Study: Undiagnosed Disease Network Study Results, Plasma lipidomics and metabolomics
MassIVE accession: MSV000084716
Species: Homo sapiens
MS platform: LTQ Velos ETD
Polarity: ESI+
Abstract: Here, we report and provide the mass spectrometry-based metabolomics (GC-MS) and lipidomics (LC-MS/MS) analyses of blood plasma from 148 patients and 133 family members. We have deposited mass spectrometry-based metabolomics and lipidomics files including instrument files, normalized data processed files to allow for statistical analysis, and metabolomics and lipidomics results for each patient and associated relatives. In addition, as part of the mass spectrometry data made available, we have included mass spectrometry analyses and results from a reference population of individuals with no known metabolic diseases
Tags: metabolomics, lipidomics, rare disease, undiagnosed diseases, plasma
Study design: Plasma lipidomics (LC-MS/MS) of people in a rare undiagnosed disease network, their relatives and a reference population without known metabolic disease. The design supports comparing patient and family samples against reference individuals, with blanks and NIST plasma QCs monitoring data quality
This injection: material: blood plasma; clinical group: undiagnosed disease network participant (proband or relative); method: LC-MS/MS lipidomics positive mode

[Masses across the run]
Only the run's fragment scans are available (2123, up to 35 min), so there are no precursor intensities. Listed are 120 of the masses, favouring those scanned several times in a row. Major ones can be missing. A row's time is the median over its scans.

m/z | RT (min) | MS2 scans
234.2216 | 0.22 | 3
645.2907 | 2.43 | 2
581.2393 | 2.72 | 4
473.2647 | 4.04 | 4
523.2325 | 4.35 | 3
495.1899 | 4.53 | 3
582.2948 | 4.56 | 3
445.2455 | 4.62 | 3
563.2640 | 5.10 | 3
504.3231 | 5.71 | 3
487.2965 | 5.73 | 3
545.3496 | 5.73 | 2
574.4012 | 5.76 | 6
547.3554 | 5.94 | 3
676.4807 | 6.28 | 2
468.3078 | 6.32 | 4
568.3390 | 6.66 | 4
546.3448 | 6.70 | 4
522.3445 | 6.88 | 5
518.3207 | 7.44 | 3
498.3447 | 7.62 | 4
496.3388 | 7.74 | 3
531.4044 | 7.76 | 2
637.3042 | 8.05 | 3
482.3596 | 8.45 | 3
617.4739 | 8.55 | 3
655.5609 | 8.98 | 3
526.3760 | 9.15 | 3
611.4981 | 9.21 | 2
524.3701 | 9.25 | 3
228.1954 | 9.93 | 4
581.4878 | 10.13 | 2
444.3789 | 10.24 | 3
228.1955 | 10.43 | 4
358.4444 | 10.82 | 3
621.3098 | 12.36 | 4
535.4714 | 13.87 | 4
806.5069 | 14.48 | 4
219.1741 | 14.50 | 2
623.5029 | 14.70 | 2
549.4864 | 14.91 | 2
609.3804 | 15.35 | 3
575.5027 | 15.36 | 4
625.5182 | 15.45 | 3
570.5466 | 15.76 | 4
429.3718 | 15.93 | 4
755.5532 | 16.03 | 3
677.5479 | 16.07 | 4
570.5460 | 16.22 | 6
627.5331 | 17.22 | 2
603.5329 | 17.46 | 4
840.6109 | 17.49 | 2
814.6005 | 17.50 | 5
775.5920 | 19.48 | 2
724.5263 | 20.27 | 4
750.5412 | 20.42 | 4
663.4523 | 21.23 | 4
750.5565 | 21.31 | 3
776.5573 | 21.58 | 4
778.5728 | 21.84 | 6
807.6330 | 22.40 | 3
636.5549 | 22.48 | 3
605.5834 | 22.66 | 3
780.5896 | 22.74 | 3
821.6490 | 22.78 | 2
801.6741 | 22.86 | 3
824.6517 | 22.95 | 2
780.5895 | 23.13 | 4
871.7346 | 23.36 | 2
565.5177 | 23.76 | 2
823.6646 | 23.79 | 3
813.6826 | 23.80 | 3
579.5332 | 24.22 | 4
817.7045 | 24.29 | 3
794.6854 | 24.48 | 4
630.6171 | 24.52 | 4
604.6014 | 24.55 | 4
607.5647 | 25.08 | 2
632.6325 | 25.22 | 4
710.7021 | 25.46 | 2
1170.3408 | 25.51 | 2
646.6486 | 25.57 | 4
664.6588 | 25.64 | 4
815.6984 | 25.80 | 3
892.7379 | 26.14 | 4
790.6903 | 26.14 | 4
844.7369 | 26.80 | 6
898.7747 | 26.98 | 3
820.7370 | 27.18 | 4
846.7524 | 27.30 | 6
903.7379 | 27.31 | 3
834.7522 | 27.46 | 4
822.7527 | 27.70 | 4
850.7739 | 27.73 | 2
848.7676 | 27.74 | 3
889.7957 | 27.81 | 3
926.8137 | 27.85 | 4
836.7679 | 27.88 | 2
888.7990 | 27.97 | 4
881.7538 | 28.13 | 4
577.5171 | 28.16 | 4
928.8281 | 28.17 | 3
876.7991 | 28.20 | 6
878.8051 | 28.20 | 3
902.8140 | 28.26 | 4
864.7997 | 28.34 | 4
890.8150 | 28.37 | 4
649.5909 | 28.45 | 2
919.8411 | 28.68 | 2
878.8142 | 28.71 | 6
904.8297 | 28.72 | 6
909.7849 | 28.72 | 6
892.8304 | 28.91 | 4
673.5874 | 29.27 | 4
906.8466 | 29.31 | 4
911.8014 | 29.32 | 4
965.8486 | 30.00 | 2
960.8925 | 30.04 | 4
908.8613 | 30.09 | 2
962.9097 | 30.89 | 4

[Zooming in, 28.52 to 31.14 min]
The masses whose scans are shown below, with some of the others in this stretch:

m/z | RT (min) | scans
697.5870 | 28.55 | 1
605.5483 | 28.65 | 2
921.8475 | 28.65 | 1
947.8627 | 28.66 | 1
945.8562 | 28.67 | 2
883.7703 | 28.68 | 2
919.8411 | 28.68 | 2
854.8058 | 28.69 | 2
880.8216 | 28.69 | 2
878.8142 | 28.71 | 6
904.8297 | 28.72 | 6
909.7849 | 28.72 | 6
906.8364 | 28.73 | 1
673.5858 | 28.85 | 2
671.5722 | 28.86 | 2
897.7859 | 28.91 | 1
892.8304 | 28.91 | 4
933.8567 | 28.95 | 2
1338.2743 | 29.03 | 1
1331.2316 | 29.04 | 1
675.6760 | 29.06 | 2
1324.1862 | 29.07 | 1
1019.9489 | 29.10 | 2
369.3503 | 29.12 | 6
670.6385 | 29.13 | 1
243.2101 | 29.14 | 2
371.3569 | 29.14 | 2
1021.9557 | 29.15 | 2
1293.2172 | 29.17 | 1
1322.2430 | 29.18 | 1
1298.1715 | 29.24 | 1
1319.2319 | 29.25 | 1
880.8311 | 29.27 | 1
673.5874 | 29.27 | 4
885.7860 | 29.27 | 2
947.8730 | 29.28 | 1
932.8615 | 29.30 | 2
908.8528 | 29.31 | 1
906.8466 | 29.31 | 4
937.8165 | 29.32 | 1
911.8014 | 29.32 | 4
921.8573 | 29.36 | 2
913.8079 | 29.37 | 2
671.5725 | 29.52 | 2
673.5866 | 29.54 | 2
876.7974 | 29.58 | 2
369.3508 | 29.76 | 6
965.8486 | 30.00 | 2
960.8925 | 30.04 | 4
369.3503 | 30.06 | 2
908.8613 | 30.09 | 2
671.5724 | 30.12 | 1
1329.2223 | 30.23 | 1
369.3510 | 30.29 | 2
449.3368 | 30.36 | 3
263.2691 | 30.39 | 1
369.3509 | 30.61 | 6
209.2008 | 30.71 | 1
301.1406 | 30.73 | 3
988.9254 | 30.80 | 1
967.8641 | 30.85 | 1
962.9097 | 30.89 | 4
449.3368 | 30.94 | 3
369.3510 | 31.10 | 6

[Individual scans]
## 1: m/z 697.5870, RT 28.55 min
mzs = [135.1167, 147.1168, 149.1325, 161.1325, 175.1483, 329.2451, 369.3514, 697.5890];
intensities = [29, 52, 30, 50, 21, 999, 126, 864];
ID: Fragment formulas: 369.3514 C27H45+, 329.2451 C20H34NaO2+, 147.1168 C11H15+. Likely formula C47H78O2 ([M+Na]+, ion C47H78NaO2+). Estimated probability 0.95. Class: Steroids and steroid derivatives.

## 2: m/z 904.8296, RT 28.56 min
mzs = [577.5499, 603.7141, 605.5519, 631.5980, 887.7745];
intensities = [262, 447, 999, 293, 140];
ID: Ion formula probably C57H110NO6+.

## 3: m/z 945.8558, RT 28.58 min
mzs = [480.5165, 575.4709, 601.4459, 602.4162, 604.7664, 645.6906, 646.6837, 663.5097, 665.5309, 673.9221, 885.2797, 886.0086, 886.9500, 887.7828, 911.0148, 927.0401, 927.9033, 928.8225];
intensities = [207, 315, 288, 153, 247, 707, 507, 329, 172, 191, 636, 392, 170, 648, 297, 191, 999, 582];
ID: Ion formula C59H113N2O6+; adduct and structure open. Another ion of the same compound would help confirm this.

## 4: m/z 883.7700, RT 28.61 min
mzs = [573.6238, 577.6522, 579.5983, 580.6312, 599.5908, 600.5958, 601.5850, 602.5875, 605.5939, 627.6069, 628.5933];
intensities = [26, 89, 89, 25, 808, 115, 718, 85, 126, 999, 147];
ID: Ion formula C55H104NaO6+; adduct and structure open. A better scan would help confirm this.

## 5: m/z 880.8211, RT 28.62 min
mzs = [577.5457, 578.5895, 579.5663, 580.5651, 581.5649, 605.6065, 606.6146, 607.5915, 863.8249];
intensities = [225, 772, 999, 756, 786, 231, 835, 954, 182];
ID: Ion formula probably C55H108NO6+. The selected precursor is its M+2 isotope peak.

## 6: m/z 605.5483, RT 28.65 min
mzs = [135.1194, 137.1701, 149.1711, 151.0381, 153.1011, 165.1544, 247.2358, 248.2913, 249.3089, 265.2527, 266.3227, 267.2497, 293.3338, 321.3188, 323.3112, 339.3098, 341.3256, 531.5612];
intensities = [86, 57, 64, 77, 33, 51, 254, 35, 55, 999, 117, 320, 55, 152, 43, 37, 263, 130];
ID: Fragments: 265.2527 C18H33O+, 151.0381 C8H7O3+. Ion formula probably C39H73O4+.

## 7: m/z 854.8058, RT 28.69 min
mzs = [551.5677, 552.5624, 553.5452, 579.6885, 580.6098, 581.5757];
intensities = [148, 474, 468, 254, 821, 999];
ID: Ion formula probably C53H106NO6+. The selected precursor is its M+2 isotope peak.

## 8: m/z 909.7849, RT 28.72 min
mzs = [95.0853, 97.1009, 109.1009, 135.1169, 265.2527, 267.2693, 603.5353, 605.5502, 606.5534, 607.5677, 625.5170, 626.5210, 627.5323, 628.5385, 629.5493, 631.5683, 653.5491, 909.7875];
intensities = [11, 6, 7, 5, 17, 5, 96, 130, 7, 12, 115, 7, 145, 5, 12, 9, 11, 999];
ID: Likely formula C57H106O6 ([M+Na]+, ion C57H106NaO6+). Estimated probability 0.99. Class: Glycerolipids.

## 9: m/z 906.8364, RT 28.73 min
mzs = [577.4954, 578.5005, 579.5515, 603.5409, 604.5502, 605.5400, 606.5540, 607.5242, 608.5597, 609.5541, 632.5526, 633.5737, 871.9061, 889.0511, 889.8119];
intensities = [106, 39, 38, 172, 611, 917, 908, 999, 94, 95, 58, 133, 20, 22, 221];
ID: Ion formula probably C57H110NO6+. The selected precursor is its M+2 isotope peak.

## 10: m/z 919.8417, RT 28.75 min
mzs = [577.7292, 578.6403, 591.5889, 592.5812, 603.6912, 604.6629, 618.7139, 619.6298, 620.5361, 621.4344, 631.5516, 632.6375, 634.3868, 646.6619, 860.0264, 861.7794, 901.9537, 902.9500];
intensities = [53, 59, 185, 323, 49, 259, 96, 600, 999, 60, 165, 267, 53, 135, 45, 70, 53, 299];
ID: Ion formula probably C57H111N2O6+. Another ion of the same compound would help confirm this.

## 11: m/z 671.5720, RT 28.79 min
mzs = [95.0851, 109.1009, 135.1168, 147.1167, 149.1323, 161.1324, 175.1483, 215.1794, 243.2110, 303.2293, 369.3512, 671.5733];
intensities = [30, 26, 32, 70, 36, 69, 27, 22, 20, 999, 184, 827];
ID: A weak lead: CE 18:2, C45H76O2, [M+Na]+. Estimated probability 0.58.

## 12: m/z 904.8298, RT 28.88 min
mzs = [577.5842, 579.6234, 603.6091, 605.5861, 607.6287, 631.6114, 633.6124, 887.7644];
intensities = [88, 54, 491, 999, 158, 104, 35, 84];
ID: Comes out with scan 8, and the two masses fit one molecule, C57H106O6, as [M+Na]+ there and [M+NH4]+ here. The ion is then C57H110NO6+.

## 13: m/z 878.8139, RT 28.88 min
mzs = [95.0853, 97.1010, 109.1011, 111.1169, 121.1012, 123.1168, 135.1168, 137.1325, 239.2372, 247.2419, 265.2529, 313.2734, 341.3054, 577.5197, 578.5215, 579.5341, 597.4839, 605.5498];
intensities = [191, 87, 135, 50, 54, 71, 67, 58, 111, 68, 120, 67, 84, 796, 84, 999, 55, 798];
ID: triacylglycerol; TG 52:1; C55H104O6; [M+NH4]+. Sum composition; the individual chains are not resolved.

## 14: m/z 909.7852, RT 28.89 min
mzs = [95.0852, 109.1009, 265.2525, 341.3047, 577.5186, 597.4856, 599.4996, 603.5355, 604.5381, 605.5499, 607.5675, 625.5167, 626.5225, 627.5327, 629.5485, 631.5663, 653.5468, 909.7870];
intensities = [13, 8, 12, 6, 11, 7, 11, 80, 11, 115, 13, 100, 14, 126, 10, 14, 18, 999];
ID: Likely formula C57H106O6 ([M+Na]+, ion C57H106NaO6+). Estimated probability 0.99. Class: Glycerolipids.

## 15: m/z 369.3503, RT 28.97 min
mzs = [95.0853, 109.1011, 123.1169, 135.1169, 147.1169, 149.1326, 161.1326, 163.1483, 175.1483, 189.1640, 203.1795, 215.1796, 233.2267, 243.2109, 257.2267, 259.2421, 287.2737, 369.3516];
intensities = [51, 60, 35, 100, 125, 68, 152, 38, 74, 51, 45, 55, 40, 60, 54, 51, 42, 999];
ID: Peaks explained: 175.1483 C13H19+, 161.1326 C12H17+, 149.1326 C11H17+, 147.1169 C11H15+, 135.1169 C10H15+, 109.1011 C8H13+. Ion formula C27H45+; adduct and structure open. Estimated probability 1.00. Class: Steroids and steroid derivatives.

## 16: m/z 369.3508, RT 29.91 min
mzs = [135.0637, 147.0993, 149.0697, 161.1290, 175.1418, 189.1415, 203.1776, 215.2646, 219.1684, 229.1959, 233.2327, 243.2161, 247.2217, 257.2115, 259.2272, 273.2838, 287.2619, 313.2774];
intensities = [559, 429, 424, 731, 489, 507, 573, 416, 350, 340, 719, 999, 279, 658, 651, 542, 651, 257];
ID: Ion formula probably C27H45+. A better scan would help confirm this. Some main peaks are unassigned, so the spectrum may be mixed.

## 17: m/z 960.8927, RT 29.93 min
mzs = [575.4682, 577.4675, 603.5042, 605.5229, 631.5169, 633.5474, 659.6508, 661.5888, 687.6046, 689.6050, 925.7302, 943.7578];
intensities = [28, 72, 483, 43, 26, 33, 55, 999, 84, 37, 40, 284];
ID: Ion formula C61H118NO6+; adduct and structure open. A better scan would help confirm this. Some main peaks are unassigned, so the spectrum may be mixed.

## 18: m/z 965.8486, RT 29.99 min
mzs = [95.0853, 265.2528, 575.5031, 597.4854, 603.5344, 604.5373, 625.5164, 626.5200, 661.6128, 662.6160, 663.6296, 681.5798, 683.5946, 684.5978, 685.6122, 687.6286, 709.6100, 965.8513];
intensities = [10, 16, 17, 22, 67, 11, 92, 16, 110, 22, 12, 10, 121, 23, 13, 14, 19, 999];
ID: Ion formula probably C61H114NaO6+.

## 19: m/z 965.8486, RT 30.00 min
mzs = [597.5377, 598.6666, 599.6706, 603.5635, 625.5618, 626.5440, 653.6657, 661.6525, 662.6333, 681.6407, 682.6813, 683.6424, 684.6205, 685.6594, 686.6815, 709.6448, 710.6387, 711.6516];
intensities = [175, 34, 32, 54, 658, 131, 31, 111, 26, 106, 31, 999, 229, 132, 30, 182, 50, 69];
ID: Ion formula C61H114NaO6+; adduct and structure open. A better scan would help confirm this.

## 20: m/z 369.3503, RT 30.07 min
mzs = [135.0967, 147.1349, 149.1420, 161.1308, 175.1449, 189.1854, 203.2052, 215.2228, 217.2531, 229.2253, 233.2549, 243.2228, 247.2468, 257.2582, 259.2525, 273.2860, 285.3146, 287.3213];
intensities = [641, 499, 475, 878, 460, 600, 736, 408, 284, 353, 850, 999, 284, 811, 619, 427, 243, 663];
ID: Ion formula probably C27H45+. A better scan would help confirm this. Some main peaks are unassigned, so the spectrum may be mixed.

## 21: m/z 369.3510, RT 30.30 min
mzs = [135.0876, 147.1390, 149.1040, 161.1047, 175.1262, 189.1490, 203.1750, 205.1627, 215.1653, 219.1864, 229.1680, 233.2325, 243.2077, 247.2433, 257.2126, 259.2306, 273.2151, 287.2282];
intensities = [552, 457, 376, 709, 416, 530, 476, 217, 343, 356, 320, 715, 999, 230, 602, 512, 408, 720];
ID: Ion formula probably C27H45+. A better scan would help confirm this. Some main peaks are unassigned, so the spectrum may be mixed.

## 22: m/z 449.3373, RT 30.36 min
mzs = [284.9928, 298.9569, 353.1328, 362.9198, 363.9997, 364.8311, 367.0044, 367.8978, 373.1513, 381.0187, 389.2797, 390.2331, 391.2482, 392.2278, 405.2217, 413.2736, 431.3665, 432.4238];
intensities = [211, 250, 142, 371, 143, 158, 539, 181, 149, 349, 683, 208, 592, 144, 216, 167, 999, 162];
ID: Ion formula probably C26H45N2O4+. A better scan would help confirm this. Some main peaks are unassigned, so the spectrum may be mixed.

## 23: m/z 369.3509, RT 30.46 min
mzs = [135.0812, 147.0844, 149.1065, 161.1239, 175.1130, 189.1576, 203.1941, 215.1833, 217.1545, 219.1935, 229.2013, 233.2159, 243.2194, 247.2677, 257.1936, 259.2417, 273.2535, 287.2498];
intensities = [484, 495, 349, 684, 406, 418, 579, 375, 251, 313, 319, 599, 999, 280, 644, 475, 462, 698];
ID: Ion formula probably C27H45+. A better scan would help confirm this. Some main peaks are unassigned, so the spectrum may be mixed.

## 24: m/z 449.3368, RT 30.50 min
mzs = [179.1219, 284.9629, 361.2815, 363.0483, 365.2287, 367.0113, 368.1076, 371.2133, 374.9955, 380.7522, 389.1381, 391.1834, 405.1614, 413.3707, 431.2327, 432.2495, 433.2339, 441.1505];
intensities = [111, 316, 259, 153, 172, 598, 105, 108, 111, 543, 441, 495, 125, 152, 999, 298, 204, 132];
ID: Ion formula probably C26H45N2O4+. A better scan would help confirm this. Some main peaks are unassigned, so the spectrum may be mixed.

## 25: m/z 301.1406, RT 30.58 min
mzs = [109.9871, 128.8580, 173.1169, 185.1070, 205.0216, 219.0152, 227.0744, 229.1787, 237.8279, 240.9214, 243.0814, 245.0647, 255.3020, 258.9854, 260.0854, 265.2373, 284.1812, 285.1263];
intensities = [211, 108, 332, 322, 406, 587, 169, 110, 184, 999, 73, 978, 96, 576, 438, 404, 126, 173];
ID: Ion formula probably C16H22NaO4+. A better scan would help confirm this. Some main peaks are unassigned, so the spectrum may be mixed.

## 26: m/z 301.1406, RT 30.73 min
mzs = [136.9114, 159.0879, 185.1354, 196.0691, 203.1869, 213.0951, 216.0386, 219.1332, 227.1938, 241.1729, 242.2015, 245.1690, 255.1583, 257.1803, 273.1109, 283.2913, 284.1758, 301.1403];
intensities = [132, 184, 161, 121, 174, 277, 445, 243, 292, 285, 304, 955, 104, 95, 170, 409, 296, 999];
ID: Ion formula probably C16H22NaO4+. A better scan would help confirm this. Some main peaks are unassigned, so the spectrum may be mixed.

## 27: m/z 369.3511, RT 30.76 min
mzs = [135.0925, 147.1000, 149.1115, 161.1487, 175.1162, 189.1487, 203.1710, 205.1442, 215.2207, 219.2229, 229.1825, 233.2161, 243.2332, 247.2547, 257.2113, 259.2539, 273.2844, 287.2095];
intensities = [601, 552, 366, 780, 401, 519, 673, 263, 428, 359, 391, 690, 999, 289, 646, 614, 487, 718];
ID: Ion formula probably C27H45+. A better scan would help confirm this. Some main peaks are unassigned, so the spectrum may be mixed.

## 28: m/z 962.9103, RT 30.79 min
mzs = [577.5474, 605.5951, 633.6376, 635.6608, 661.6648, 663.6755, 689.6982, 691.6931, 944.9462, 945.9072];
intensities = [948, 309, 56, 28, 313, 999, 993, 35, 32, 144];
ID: Ion formula C61H120NO6+; adduct and structure open. A better scan would help confirm this.

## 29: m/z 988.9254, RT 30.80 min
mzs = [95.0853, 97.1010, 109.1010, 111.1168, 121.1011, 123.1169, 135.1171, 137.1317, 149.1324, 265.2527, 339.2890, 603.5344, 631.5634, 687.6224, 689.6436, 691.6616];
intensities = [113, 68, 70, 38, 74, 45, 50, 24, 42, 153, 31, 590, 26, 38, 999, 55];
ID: Level 3: TG 60:2 | C63H118O6 | [M+NH4]+. Only the total of carbons and double bonds is known.

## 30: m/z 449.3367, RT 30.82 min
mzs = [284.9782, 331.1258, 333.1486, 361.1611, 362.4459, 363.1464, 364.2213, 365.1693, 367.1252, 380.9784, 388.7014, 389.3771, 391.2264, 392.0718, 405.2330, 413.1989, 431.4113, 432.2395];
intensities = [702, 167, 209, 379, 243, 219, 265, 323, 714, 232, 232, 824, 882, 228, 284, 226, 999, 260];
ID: Ion formula probably C26H45N2O4+. A better scan would help confirm this. Some main peaks are unassigned, so the spectrum may be mixed.

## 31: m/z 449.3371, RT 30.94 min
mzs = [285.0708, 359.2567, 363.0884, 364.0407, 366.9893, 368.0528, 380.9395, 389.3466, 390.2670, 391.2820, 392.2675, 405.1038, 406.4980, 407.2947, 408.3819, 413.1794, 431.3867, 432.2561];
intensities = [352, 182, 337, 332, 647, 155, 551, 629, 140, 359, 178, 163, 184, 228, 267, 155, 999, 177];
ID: Ion formula probably C26H45N2O4+. A better scan would help confirm this. Some main peaks are unassigned, so the spectrum may be mixed.

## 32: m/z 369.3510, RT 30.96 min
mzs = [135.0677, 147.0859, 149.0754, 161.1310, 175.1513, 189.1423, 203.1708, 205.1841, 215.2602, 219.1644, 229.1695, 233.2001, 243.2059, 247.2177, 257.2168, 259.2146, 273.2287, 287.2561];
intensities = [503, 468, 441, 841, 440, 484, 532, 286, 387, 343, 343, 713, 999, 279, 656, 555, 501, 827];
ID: Ion formula C27H45+; adduct and structure open. A better scan would help confirm this. Some main peaks are unassigned, so the spectrum may be mixed.

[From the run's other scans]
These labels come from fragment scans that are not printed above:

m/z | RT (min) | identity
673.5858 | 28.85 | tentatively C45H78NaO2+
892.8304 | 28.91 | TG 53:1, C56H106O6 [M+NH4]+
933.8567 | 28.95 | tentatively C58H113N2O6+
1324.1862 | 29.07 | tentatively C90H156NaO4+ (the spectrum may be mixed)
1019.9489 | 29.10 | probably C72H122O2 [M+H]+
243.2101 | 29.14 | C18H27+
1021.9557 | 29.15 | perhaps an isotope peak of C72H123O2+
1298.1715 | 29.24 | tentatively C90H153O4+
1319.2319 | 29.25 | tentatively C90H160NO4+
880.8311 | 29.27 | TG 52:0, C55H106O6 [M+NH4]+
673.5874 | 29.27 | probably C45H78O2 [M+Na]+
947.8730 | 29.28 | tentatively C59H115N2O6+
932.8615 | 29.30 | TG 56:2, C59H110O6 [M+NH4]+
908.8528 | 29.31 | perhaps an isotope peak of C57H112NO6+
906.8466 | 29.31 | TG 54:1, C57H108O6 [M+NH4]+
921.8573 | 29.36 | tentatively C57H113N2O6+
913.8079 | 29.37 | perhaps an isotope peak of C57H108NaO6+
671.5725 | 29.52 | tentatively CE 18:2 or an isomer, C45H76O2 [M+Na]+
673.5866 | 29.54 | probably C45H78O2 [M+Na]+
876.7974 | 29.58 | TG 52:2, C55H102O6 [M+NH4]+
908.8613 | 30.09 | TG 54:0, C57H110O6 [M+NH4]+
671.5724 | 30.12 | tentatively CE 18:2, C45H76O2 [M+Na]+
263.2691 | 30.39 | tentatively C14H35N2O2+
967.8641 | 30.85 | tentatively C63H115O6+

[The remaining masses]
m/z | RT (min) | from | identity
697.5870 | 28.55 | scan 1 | probably C47H78O2 [M+Na]+
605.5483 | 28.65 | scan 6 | tentatively C39H73O4+
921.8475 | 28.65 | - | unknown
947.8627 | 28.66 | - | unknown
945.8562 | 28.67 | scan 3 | probably C59H113N2O6+
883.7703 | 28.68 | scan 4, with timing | probably [M+Na]+ of the molecule that gives 878.8142 (TG 52:1)
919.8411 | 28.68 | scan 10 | tentatively C57H111N2O6+
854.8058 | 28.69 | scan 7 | perhaps an isotope peak of C53H106NO6+
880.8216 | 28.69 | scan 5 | perhaps an isotope peak of C55H108NO6+
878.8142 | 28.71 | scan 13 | TG 52:1, C55H104O6 [M+NH4]+
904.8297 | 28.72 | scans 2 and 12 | probably C57H106O6 [M+NH4]+
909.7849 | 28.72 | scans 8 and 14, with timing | probably [M+Na]+ of the molecule that gives 904.8297 (C57H106O6)
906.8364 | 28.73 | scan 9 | perhaps an isotope peak of C57H110NO6+
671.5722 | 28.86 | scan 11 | tentatively CE 18:2, C45H76O2 [M+Na]+
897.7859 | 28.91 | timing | probably [M+Na]+ of the molecule that gives 892.8304 (TG 53:1)
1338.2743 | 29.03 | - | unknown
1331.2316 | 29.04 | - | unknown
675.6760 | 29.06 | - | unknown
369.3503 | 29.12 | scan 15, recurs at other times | C27H45+ (perhaps background, or a peak's tail)
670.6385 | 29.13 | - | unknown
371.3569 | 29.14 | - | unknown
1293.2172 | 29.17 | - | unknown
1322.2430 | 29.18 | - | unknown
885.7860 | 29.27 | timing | probably [M+Na]+ of the molecule that gives 880.8311 (TG 52:0)
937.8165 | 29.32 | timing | probably [M+Na]+ of the molecule that gives 932.8615 (TG 56:2)
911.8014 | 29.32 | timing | probably [M+Na]+ of the molecule that gives 906.8466 (TG 54:1)
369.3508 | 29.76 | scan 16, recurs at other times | tentatively C27H45+ (the spectrum may be mixed) (perhaps background, or a peak's tail)
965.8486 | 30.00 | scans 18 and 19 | tentatively C61H114NaO6+
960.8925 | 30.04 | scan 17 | probably C61H118NO6+ (the spectrum may be mixed)
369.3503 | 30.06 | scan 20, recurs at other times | tentatively C27H45+ (the spectrum may be mixed) (perhaps background, or a peak's tail)
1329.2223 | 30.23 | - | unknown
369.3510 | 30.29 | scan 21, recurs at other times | tentatively C27H45+ (the spectrum may be mixed) (perhaps background, or a peak's tail)
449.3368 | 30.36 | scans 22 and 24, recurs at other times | tentatively C26H45N2O4+ (the spectrum may be mixed) (perhaps background, or a peak's tail)
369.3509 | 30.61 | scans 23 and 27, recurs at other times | tentatively C27H45+ (the spectrum may be mixed) (perhaps background, or a peak's tail)
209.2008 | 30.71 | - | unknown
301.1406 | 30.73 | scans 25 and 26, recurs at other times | tentatively C16H22NaO4+ (the spectrum may be mixed) (perhaps background, or a peak's tail)
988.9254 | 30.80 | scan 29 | TG 60:2, C63H118O6 [M+NH4]+
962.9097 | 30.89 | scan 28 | probably C61H120NO6+
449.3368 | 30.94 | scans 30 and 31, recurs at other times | tentatively C26H45N2O4+ (the spectrum may be mixed) (perhaps background, or a peak's tail)
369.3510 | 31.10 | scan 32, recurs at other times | probably C27H45+ (the spectrum may be mixed) (perhaps background, or a peak's tail)

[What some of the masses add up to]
- At 28.71 min, 2 masses probably come from one molecule, TG 52:1 (C55H104O6): 878.8142 [M+NH4]+ and 883.7703 [M+Na]+.
- At 28.72 min, 2 masses probably come from one molecule, C57H106O6: 904.8297 [M+NH4]+ and 909.7849 [M+Na]+.
- At 28.91 min, 2 masses probably come from one molecule, TG 53:1 (C56H106O6): 892.8304 [M+NH4]+ and 897.7859 [M+Na]+.
- At 29.27 min, 2 masses probably come from one molecule, TG 52:0 (C55H106O6): 880.8311 [M+NH4]+ and 885.7860 [M+Na]+.
- At 29.30 min, 2 masses probably come from one molecule, TG 56:2 (C59H110O6): 932.8615 [M+NH4]+ and 937.8165 [M+Na]+.
- At 29.31 min, 2 masses probably come from one molecule, TG 54:1 (C57H108O6): 906.8466 [M+NH4]+ and 911.8014 [M+Na]+.